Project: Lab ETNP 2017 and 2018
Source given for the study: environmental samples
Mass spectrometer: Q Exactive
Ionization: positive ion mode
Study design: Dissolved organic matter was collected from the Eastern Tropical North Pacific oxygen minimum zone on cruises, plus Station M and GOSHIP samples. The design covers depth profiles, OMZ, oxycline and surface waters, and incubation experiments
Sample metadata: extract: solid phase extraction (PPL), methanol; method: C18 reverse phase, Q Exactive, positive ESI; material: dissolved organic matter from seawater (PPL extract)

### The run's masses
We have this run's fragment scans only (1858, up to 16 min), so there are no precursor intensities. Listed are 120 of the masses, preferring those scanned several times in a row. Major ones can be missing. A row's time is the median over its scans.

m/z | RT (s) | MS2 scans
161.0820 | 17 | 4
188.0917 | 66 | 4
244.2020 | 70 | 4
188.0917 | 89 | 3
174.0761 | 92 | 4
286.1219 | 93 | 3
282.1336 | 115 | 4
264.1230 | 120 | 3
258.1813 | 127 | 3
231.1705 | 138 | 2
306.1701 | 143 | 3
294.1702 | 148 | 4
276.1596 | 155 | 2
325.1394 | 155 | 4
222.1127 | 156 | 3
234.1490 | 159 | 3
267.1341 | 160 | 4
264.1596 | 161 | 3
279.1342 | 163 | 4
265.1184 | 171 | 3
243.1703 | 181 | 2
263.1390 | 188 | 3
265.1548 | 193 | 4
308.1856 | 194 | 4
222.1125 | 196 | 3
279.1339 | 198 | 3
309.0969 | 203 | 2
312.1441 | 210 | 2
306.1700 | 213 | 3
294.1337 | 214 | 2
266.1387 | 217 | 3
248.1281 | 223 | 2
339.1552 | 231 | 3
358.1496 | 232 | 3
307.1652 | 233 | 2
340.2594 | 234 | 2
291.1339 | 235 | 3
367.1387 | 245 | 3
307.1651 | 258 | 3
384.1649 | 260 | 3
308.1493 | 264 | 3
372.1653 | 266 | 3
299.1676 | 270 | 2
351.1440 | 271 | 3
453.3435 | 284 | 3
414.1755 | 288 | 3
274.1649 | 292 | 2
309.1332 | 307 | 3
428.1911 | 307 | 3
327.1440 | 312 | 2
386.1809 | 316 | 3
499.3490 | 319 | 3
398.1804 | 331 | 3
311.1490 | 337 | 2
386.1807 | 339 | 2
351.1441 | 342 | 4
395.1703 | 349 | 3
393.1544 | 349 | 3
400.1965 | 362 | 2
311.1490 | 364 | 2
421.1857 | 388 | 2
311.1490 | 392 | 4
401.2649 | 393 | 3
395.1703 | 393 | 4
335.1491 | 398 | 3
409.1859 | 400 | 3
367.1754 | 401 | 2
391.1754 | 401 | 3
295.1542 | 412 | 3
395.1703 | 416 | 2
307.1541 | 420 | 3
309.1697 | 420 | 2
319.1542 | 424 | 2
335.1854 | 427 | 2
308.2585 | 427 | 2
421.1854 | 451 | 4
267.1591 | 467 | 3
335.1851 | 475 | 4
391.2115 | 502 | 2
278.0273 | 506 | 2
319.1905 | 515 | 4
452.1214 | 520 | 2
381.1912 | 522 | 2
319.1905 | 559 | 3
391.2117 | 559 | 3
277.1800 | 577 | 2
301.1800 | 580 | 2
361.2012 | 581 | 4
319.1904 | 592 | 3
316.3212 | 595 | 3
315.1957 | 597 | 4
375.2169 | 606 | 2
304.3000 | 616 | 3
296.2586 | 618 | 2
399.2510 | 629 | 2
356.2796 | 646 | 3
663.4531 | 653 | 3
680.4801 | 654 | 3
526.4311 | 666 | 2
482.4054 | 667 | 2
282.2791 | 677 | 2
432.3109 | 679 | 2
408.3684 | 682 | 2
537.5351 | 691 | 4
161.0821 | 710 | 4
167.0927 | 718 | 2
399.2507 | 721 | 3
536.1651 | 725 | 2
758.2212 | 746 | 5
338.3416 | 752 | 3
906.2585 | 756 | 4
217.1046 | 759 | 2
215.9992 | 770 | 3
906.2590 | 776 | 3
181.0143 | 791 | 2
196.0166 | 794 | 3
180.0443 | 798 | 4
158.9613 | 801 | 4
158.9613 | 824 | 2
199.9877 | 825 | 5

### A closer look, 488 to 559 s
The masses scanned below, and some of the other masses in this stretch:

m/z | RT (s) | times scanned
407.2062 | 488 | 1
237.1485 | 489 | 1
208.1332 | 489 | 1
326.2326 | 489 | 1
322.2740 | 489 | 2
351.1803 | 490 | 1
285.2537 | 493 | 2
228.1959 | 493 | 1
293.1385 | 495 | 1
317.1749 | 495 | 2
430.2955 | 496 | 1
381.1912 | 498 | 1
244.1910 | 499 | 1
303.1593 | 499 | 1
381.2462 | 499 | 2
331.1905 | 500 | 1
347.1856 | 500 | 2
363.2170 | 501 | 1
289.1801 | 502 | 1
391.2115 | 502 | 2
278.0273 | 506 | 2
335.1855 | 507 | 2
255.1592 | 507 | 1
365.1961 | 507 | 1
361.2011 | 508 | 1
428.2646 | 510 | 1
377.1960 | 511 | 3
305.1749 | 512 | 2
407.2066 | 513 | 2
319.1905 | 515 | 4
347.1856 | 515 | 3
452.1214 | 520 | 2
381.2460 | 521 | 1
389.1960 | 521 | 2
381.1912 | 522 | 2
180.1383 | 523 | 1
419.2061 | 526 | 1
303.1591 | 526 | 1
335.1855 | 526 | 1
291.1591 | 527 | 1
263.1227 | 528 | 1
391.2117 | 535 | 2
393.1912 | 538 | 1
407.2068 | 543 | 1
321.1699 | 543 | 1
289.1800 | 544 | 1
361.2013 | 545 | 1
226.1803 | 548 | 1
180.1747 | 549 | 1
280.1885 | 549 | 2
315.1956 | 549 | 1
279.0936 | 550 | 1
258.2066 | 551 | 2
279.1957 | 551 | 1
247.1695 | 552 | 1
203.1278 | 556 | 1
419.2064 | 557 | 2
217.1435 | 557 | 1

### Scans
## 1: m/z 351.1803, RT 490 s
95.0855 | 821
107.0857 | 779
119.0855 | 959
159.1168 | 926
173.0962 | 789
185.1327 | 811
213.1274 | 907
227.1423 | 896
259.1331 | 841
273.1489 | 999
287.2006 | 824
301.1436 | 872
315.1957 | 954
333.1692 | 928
Likely formula C19H26O6 ([M+H]+, ion C19H27O6+).
Peak assignments:
- 333.1692 C19H25O5+ loss of H2O
- 301.1436 C18H21O4+
- 273.1489 C17H21O3+ loss of C2H6O3
- 259.1331 C16H19O3+ loss of C3H8O3
- 227.1423 C16H19O+
- 213.1274 C15H17O+
- 185.1327 C14H17+
- 173.0962 C12H13O+
- 159.1168 C12H15+
- 119.0855 C9H11+
- 107.0857 C8H11+
- 95.0855 C7H11+

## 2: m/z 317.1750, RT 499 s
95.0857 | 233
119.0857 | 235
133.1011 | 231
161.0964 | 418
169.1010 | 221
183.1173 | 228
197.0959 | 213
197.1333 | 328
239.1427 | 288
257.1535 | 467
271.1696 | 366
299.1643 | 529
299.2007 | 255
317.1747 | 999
Ion formula C19H25O4+; adduct and structure open.
Peak assignments:
- 317.1747 C19H25O4+ precursor
- 299.1643 C19H23O3+ loss of H2O
- 271.1696 C18H23O2+ loss of CH2O2
- 257.1535 C17H21O2+ loss of C2H4O2
- 239.1427 C17H19O+ loss of C2H6O3
- 197.1333 C15H17+
- 197.0959 C14H13O+
- 183.1173 C14H15+
- 169.1010 C13H13+
- 161.0964 C11H13O+
- 133.1011 C10H13+
- 119.0857 C9H11+
- 95.0857 C7H11+

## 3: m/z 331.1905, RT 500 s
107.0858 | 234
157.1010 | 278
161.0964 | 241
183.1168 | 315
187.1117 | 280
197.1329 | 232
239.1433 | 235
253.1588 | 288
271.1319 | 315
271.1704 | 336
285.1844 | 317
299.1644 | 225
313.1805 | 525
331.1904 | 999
Ion formula C20H27O4+; adduct and structure open.
Peak assignments:
- 331.1904 C20H27O4+ precursor
- 313.1805 C20H25O3+ loss of H2O
- 299.1644 C19H23O3+ loss of CH4O
- 285.1844 C19H25O2+ loss of CH2O2
- 271.1704 C18H23O2+ loss of C2H4O2
- 253.1588 C18H21O+ loss of C2H6O3
- 239.1433 C17H19O+ loss of C3H8O3
- 197.1329 C15H17+
- 187.1117 C13H15O+
- 183.1168 C14H15+
- 161.0964 C11H13O+
- 157.1010 C12H13+
- 107.0858 C8H11+

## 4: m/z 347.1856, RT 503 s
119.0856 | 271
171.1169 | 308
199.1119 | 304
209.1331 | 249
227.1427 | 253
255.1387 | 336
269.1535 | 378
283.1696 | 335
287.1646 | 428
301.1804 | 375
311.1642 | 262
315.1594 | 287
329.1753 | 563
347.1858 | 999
Ion formula C20H27O5+; adduct and structure open.
Peak assignments:
- 347.1858 C20H27O5+ precursor
- 329.1753 C20H25O4+ loss of H2O
- 315.1594 C19H23O4+ loss of CH4O
- 311.1642 C20H23O3+ loss of 2 H2O
- 301.1804 C19H25O3+ loss of CH2O2
- 287.1646 C18H23O3+ loss of C2H4O2
- 283.1696 C19H23O2+ loss of CH2O2 + H2O
- 269.1535 C18H21O2+ loss of C2H6O3
- 255.1387 C17H19O2+ loss of C3H8O3
- 227.1427 C16H19O+
- 209.1331 C16H17+
- 199.1119 C14H15O+
- 171.1169 C13H15+
- 119.0856 C9H11+

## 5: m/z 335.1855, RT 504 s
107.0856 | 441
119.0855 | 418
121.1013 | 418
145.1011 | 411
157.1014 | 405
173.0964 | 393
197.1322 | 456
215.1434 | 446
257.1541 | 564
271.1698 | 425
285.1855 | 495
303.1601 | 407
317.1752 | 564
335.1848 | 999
Ion formula C19H27O5+; adduct and structure open.
Peak assignments:
- 335.1848 C19H27O5+ precursor
- 317.1752 C19H25O4+ loss of H2O
- 303.1601 C18H23O4+ loss of CH4O
- 271.1698 C18H23O2+ loss of CH2O2 + H2O
- 257.1541 C17H21O2+ loss of C2H6O3
- 215.1434 C15H19O+
- 197.1322 C15H17+
- 173.0964 C12H13O+
- 157.1014 C12H13+
- 145.1011 C11H13+
- 121.1013 C9H13+
- 119.0855 C9H11+
- 107.0856 C8H11+

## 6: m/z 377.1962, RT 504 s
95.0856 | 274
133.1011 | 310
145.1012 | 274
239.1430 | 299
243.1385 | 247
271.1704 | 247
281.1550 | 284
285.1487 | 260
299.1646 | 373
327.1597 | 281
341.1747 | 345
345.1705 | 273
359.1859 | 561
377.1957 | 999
Ion formula C21H29O6+; adduct and structure open.
Peak assignments:
- 377.1957 C21H29O6+ precursor
- 359.1859 C21H27O5+ loss of H2O
- 345.1705 C20H25O5+ loss of CH4O
- 341.1747 C21H25O4+ loss of 2 H2O
- 327.1597 C20H23O4+
- 299.1646 C19H23O3+ loss of C2H6O3
- 285.1487 C18H21O3+ loss of C3H8O3
- 271.1704 C18H23O2+
- 243.1385 C16H19O2+
- 239.1430 C17H19O+
- 145.1012 C11H13+
- 133.1011 C10H13+
- 95.0856 C7H11+

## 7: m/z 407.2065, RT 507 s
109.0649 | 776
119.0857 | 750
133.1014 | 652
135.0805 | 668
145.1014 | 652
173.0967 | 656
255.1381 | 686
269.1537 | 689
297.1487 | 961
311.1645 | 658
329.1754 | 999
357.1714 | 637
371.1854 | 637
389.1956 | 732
Likely formula C22H30O7 ([M+H]+, ion C22H31O7+).
Peak assignments:
- 389.1956 C22H29O6+ loss of H2O
- 371.1854 C22H27O5+ loss of 2 H2O
- 329.1754 C20H25O4+ loss of C2H6O3
- 311.1645 C20H23O3+
- 297.1487 C19H21O3+
- 269.1537 C18H21O2+
- 255.1381 C17H19O2+
- 173.0967 C12H13O+
- 145.1014 C11H13+
- 135.0805 C9H11O+
- 133.1014 C10H13+
- 119.0857 C9H11+
- 109.0649 C7H9O+

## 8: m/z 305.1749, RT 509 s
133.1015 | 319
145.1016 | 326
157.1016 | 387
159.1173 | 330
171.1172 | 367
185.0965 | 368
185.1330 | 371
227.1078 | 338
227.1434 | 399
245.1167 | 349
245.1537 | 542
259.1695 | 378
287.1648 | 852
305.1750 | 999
Ion formula C18H25O4+; adduct and structure open.
Peak assignments:
- 305.1750 C18H25O4+ precursor
- 287.1648 C18H23O3+ loss of H2O
- 259.1695 C17H23O2+ loss of CH2O2
- 245.1537 C16H21O2+ loss of C2H4O2
- 245.1167 C15H17O3+ loss of C3H8O
- 227.1434 C16H19O+ loss of C2H6O3
- 185.1330 C14H17+
- 185.0965 C13H13O+
- 171.1172 C13H15+
- 159.1173 C12H15+
- 157.1016 C12H13+
- 145.1016 C11H13+
- 133.1015 C10H13+

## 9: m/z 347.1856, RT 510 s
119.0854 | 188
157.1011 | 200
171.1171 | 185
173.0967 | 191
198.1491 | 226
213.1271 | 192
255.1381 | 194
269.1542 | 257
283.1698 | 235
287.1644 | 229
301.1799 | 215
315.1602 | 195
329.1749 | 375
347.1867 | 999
Ion formula C20H27O5+; adduct and structure open.
Peak assignments:
- 347.1867 C20H27O5+ precursor
- 329.1749 C20H25O4+ loss of H2O
- 315.1602 C19H23O4+ loss of CH4O
- 301.1799 C19H25O3+ loss of CH2O2
- 287.1644 C18H23O3+ loss of C2H4O2
- 283.1698 C19H23O2+ loss of CH2O2 + H2O
- 269.1542 C18H21O2+ loss of C2H6O3
- 255.1381 C17H19O2+ loss of C3H8O3
- 213.1271 C15H17O+
- 173.0967 C12H13O+
- 171.1171 C13H15+
- 157.1011 C12H13+
- 119.0854 C9H11+

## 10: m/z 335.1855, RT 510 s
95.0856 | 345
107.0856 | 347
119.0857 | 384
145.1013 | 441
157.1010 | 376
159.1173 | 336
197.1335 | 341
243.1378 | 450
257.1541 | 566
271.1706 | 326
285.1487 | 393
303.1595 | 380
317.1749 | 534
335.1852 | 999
Ion formula C19H27O5+; adduct and structure open.
Peak assignments:
- 335.1852 C19H27O5+ precursor
- 317.1749 C19H25O4+ loss of H2O
- 303.1595 C18H23O4+ loss of CH4O
- 285.1487 C18H21O3+
- 257.1541 C17H21O2+ loss of C2H6O3
- 243.1378 C16H19O2+ loss of C3H8O3
- 197.1335 C15H17+
- 159.1173 C12H15+
- 157.1010 C12H13+
- 145.1013 C11H13+
- 119.0857 C9H11+
- 107.0856 C8H11+
- 95.0856 C7H11+

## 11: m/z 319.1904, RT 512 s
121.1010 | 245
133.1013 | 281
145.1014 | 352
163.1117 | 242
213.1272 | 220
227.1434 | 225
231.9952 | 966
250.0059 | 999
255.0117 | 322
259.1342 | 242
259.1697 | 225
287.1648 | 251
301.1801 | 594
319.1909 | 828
Ion formula C19H27O4+; adduct and structure open.
Peak assignments:
- 319.1909 C19H27O4+ precursor
- 301.1801 C19H25O3+ loss of H2O
- 287.1648 C18H23O3+ loss of CH4O
- 259.1697 C17H23O2+ loss of C2H4O2
- 227.1434 C16H19O+ loss of C3H8O3
- 213.1272 C15H17O+
- 163.1117 C11H15O+
- 145.1014 C11H13+
- 133.1013 C10H13+
- 121.1010 C9H13+

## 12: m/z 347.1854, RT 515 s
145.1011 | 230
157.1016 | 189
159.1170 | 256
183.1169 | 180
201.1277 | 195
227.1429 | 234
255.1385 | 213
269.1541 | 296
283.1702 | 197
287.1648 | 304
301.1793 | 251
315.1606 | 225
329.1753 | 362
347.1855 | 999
Ion formula C20H27O5+; adduct and structure open.
Peak assignments:
- 347.1855 C20H27O5+ precursor
- 329.1753 C20H25O4+ loss of H2O
- 301.1793 C19H25O3+ loss of CH2O2
- 287.1648 C18H23O3+ loss of C2H4O2
- 283.1702 C19H23O2+ loss of CH2O2 + H2O
- 269.1541 C18H21O2+ loss of C2H6O3
- 255.1385 C17H19O2+ loss of C3H8O3
- 227.1429 C16H19O+
- 201.1277 C14H17O+
- 183.1169 C14H15+
- 159.1170 C12H15+
- 157.1016 C12H13+
- 145.1011 C11H13+

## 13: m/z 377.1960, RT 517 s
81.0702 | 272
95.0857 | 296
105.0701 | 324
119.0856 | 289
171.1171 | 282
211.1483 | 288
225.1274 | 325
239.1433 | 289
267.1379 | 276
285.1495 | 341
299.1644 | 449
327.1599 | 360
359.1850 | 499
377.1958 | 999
Likely formula C21H28O6 ([M+H]+, ion C21H29O6+).
Peak assignments:
- 377.1958 C21H29O6+ precursor
- 359.1850 C21H27O5+ loss of H2O
- 327.1599 C20H23O4+
- 299.1644 C19H23O3+ loss of C2H6O3
- 285.1495 C18H21O3+ loss of C3H8O3
- 267.1379 C18H19O2+
- 239.1433 C17H19O+
- 225.1274 C16H17O+
- 211.1483 C16H19+
- 171.1171 C13H15+
- 119.0856 C9H11+
- 105.0701 C8H9+
- 95.0857 C7H11+
- 81.0702 C6H9+

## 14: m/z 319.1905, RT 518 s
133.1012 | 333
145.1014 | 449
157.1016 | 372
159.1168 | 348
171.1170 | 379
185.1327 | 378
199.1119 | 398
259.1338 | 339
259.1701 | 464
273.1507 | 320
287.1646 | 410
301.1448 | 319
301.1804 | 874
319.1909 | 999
Ion formula C19H27O4+; adduct and structure open.
Peak assignments:
- 319.1909 C19H27O4+ precursor
- 301.1804 C19H25O3+ loss of H2O
- 287.1646 C18H23O3+ loss of CH4O
- 259.1701 C17H23O2+ loss of C2H4O2
- 259.1338 C16H19O3+ loss of C3H8O
- 199.1119 C14H15O+
- 185.1327 C14H17+
- 171.1170 C13H15+
- 159.1168 C12H15+
- 157.1016 C12H13+
- 145.1014 C11H13+
- 133.1012 C10H13+

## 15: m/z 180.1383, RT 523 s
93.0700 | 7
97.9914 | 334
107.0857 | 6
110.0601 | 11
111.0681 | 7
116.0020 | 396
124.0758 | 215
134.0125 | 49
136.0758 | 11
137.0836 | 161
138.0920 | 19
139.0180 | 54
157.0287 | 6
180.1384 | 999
Ion formula C11H18NO+; adduct and structure open.

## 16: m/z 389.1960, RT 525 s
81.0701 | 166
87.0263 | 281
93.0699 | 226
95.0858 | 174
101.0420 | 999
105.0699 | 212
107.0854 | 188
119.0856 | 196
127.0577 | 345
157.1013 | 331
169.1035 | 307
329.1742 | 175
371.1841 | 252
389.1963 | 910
Ion formula C22H29O6+; adduct and structure open.
Peak assignments:
- 389.1963 C22H29O6+ precursor
- 329.1742 C20H25O4+ loss of C2H4O2
- 157.1013 C12H13+
- 119.0856 C9H11+
- 107.0854 C8H11+
- 105.0699 C8H9+
- 95.0858 C7H11+
- 93.0699 C7H9+
- 81.0701 C6H9+

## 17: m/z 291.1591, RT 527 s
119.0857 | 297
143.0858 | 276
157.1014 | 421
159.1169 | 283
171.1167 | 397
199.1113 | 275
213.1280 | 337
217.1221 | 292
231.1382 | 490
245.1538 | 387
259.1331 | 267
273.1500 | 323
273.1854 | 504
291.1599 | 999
Ion formula C17H23O4+; adduct and structure open.
Peak assignments:
- 291.1599 C17H23O4+ precursor
- 259.1331 C16H19O3+ loss of CH4O
- 245.1538 C16H21O2+ loss of CH2O2
- 231.1382 C15H19O2+ loss of C2H4O2
- 217.1221 C14H17O2+ loss of C3H6O2
- 213.1280 C15H17O+ loss of C2H6O3
- 199.1113 C14H15O+ loss of C3H8O3
- 171.1167 C13H15+
- 159.1169 C12H15+
- 157.1014 C12H13+
- 143.0858 C11H11+
- 119.0857 C9H11+

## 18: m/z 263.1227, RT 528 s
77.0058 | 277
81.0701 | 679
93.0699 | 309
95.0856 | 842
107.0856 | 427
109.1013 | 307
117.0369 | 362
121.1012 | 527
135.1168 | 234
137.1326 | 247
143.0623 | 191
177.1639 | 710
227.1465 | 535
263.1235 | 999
Best ion formula, uncertain: C13H24ClOS+.
Peak assignments:
- 263.1235 C13H24ClOS+ precursor
- 227.1465 C13H23OS+ loss of HCl
- 177.1639 C13H21+
- 143.0623 C8H12Cl+
- 137.1326 C10H17+
- 135.1168 C10H15+
- 121.1012 C9H13+
- 117.0369 C5H9OS+
- 109.1013 C8H13+
- 107.0856 C8H11+
- 95.0856 C7H11+
- 93.0699 C7H9+
- 81.0701 C6H9+
- 77.0058 C2H5OS+

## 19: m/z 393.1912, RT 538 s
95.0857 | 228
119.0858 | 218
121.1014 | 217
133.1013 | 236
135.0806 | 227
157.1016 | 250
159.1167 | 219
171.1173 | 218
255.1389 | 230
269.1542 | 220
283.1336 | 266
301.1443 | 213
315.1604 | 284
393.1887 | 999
Best ion formula, uncertain: C21H29O7+.
Peak assignments:
- 393.1887 C21H29O7+ precursor
- 301.1443 C18H21O4+ loss of C3H8O3
- 283.1336 C18H19O3+
- 269.1542 C18H21O2+
- 255.1389 C17H19O2+
- 171.1173 C13H15+
- 159.1167 C12H15+
- 157.1016 C12H13+
- 135.0806 C9H11O+
- 133.1013 C10H13+
- 121.1014 C9H13+
- 119.0858 C9H11+
- 95.0857 C7H11+

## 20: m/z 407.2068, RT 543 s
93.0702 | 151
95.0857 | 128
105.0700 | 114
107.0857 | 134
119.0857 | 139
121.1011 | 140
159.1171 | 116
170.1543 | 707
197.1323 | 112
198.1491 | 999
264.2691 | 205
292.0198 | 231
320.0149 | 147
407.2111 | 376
Ion formula C22H31O7+; adduct and structure open. This scan alone may not settle the call.

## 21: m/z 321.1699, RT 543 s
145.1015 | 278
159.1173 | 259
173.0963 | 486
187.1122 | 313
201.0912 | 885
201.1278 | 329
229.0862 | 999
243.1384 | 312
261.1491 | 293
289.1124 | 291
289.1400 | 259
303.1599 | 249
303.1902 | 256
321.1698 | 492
Ion formula C18H25O5+; adduct and structure open.
Peak assignments:
- 321.1698 C18H25O5+ precursor
- 303.1599 C18H23O4+ loss of H2O
- 261.1491 C16H21O3+ loss of C2H4O2
- 243.1384 C16H19O2+ loss of C2H6O3
- 201.1278 C14H17O+
- 201.0912 C13H13O2+
- 187.1122 C13H15O+
- 173.0963 C12H13O+
- 159.1173 C12H15+
- 145.1015 C11H13+

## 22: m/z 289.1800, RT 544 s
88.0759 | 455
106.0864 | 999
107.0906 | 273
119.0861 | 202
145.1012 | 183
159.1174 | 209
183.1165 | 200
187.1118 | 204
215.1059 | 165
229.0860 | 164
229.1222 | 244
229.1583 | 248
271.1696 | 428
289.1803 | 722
Ion formula C18H25O3+; adduct and structure open.
Peak assignments:
- 289.1803 C18H25O3+ precursor
- 271.1696 C18H23O2+ loss of H2O
- 229.1583 C16H21O+ loss of C2H4O2
- 229.1222 C15H17O2+ loss of C3H8O
- 215.1059 C14H15O2+ loss of C4H10O
- 187.1118 C13H15O+
- 183.1165 C14H15+
- 159.1174 C12H15+
- 145.1012 C11H13+
- 119.0861 C9H11+

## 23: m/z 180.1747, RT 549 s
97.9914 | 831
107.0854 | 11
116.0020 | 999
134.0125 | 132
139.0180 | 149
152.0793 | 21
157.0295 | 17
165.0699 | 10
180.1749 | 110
Ion formula C12H22N+; adduct and structure open. This scan alone may not settle the call. Much of the strong signal is not assigned to this ion.

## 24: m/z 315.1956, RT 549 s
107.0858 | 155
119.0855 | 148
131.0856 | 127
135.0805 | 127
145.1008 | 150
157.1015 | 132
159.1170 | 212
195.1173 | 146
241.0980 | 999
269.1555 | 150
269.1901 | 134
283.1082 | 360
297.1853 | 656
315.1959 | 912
Ion formula C20H27O3+; adduct and structure open.
Peak assignments:
- 315.1959 C20H27O3+ precursor
- 297.1853 C20H25O2+ loss of H2O
- 269.1901 C19H25O+ loss of CH2O2
- 195.1173 C15H15+
- 159.1170 C12H15+
- 157.1015 C12H13+
- 145.1008 C11H13+
- 135.0805 C9H11O+
- 131.0856 C10H11+
- 119.0855 C9H11+
- 107.0858 C8H11+

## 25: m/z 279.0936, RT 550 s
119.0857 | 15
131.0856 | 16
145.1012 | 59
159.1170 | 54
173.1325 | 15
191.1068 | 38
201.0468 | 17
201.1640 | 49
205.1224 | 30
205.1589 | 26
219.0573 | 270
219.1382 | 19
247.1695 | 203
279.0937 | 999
Ion formula C18H16OP+; adduct and structure open.

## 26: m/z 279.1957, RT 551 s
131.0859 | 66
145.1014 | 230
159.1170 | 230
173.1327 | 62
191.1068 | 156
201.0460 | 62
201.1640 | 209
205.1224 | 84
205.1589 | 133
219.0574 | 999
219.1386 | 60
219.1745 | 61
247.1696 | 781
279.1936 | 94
Ion formula C17H27O3+; adduct and structure open.
Peak assignments:
- 279.1936 C17H27O3+ precursor
- 247.1696 C16H23O2+ loss of CH4O
- 219.1745 C15H23O+ loss of C2H4O2
- 219.1386 C14H19O2+ loss of C3H8O
- 205.1589 C14H21O+ loss of C3H6O2
- 205.1224 C13H17O2+ loss of C4H10O
- 201.1640 C15H21+ loss of C2H6O3
- 191.1068 C12H15O2+ loss of C5H12O
- 173.1327 C13H17+
- 159.1170 C12H15+
- 145.1014 C11H13+
- 131.0859 C10H11+

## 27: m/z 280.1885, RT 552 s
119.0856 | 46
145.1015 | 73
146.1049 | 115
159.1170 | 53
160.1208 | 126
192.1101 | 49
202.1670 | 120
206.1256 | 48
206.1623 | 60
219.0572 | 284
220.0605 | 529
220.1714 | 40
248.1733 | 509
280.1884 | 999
Ion formula C14H27NNaO3+; adduct and structure open. Another ion of the same compound would help confirm this.

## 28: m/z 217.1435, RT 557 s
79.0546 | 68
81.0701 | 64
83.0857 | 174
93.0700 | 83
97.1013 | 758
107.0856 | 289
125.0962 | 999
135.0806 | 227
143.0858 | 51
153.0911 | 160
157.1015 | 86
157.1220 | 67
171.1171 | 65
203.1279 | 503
Likely Dimethyl azelate, COC(=O)CCCCCCCC(=O)OC (C11H20O4, [M+H]+).
Peak assignments:
- 203.1279 C10H19O4+ loss of CH2
- 157.1220 C9H17O2+ loss of C2H4O2
- 153.0911 C9H13O2+
- 135.0806 C9H11O+
- 125.0962 C8H13O+ loss of C3H8O3
- 107.0856 C8H11+
- 97.1013 C7H13+
- 93.0700 C7H9+
- 83.0857 C6H11+
- 81.0701 C6H9+
- 79.0546 C6H7+
Possible structures for C11H20O4 [M+H]+ (probability):
- 70% Dimethyl azelate, COC(=O)CCCCCCCC(=O)OC
- 4% 10-Methoxy-10-oxodecanoic acid, COC(=O)CCCCCCCCC(=O)O
- 26% none of these

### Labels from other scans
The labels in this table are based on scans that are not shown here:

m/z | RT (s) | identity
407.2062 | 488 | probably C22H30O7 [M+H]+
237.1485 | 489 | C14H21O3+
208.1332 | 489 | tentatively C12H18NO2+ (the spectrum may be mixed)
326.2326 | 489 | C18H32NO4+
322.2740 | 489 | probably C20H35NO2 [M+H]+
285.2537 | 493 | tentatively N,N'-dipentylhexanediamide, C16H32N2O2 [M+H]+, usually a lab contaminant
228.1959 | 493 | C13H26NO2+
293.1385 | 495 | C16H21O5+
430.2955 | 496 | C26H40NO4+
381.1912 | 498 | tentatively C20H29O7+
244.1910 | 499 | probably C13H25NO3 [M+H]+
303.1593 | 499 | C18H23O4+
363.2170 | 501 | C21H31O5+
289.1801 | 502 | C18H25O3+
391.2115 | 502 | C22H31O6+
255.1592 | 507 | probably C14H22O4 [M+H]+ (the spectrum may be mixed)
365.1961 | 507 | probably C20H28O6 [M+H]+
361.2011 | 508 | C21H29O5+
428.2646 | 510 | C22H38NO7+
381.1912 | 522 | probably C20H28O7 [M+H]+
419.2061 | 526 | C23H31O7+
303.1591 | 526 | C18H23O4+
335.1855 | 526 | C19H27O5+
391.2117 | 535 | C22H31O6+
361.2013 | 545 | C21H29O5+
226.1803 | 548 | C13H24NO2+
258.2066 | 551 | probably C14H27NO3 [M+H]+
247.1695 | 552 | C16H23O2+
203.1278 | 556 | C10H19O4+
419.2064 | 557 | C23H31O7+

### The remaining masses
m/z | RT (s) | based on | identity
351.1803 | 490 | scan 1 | probably C19H26O6 [M+H]+
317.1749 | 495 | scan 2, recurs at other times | C19H25O4+ (perhaps background, or a peak's tail)
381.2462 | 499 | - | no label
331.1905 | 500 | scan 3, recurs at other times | C20H27O4+ (perhaps background, or a peak's tail)
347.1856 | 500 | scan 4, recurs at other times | C20H27O5+ (perhaps background, or a peak's tail)
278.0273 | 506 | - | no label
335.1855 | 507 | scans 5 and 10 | C19H27O5+
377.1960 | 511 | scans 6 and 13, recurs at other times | probably C21H28O6 [M+H]+ (perhaps background, or a peak's tail)
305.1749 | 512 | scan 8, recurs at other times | C18H25O4+ (perhaps background, or a peak's tail)
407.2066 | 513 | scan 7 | probably C22H30O7 [M+H]+
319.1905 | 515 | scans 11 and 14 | C19H27O4+
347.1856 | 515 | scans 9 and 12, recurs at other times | C20H27O5+ (perhaps background, or a peak's tail)
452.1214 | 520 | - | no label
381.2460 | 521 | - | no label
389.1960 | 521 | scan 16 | C22H29O6+
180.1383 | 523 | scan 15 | probably C11H18NO+
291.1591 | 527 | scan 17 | C17H23O4+
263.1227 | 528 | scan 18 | tentatively C13H24ClOS+
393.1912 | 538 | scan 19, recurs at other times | tentatively C21H29O7+ (perhaps background, or a peak's tail)
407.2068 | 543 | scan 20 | probably C22H31O7+
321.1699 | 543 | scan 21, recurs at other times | C18H25O5+ (perhaps background, or a peak's tail)
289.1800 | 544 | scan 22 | C18H25O3+
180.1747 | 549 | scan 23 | probably C12H22N+ (the spectrum may be mixed)
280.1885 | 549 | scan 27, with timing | probably [M+Na]+ of the molecule that gives 258.2066 (C14H27NO3)
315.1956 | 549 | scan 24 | C20H27O3+
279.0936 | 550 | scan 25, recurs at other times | probably C18H16OP+ (perhaps background, or a peak's tail)
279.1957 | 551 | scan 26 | C17H27O3+
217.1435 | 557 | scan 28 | likely Dimethyl azelate, C11H20O4 [M+H]+

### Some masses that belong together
- At 551 s, 2 masses probably come from one molecule, C14H27NO3: 258.2066 [M+H]+ and 280.1885 [M+Na]+.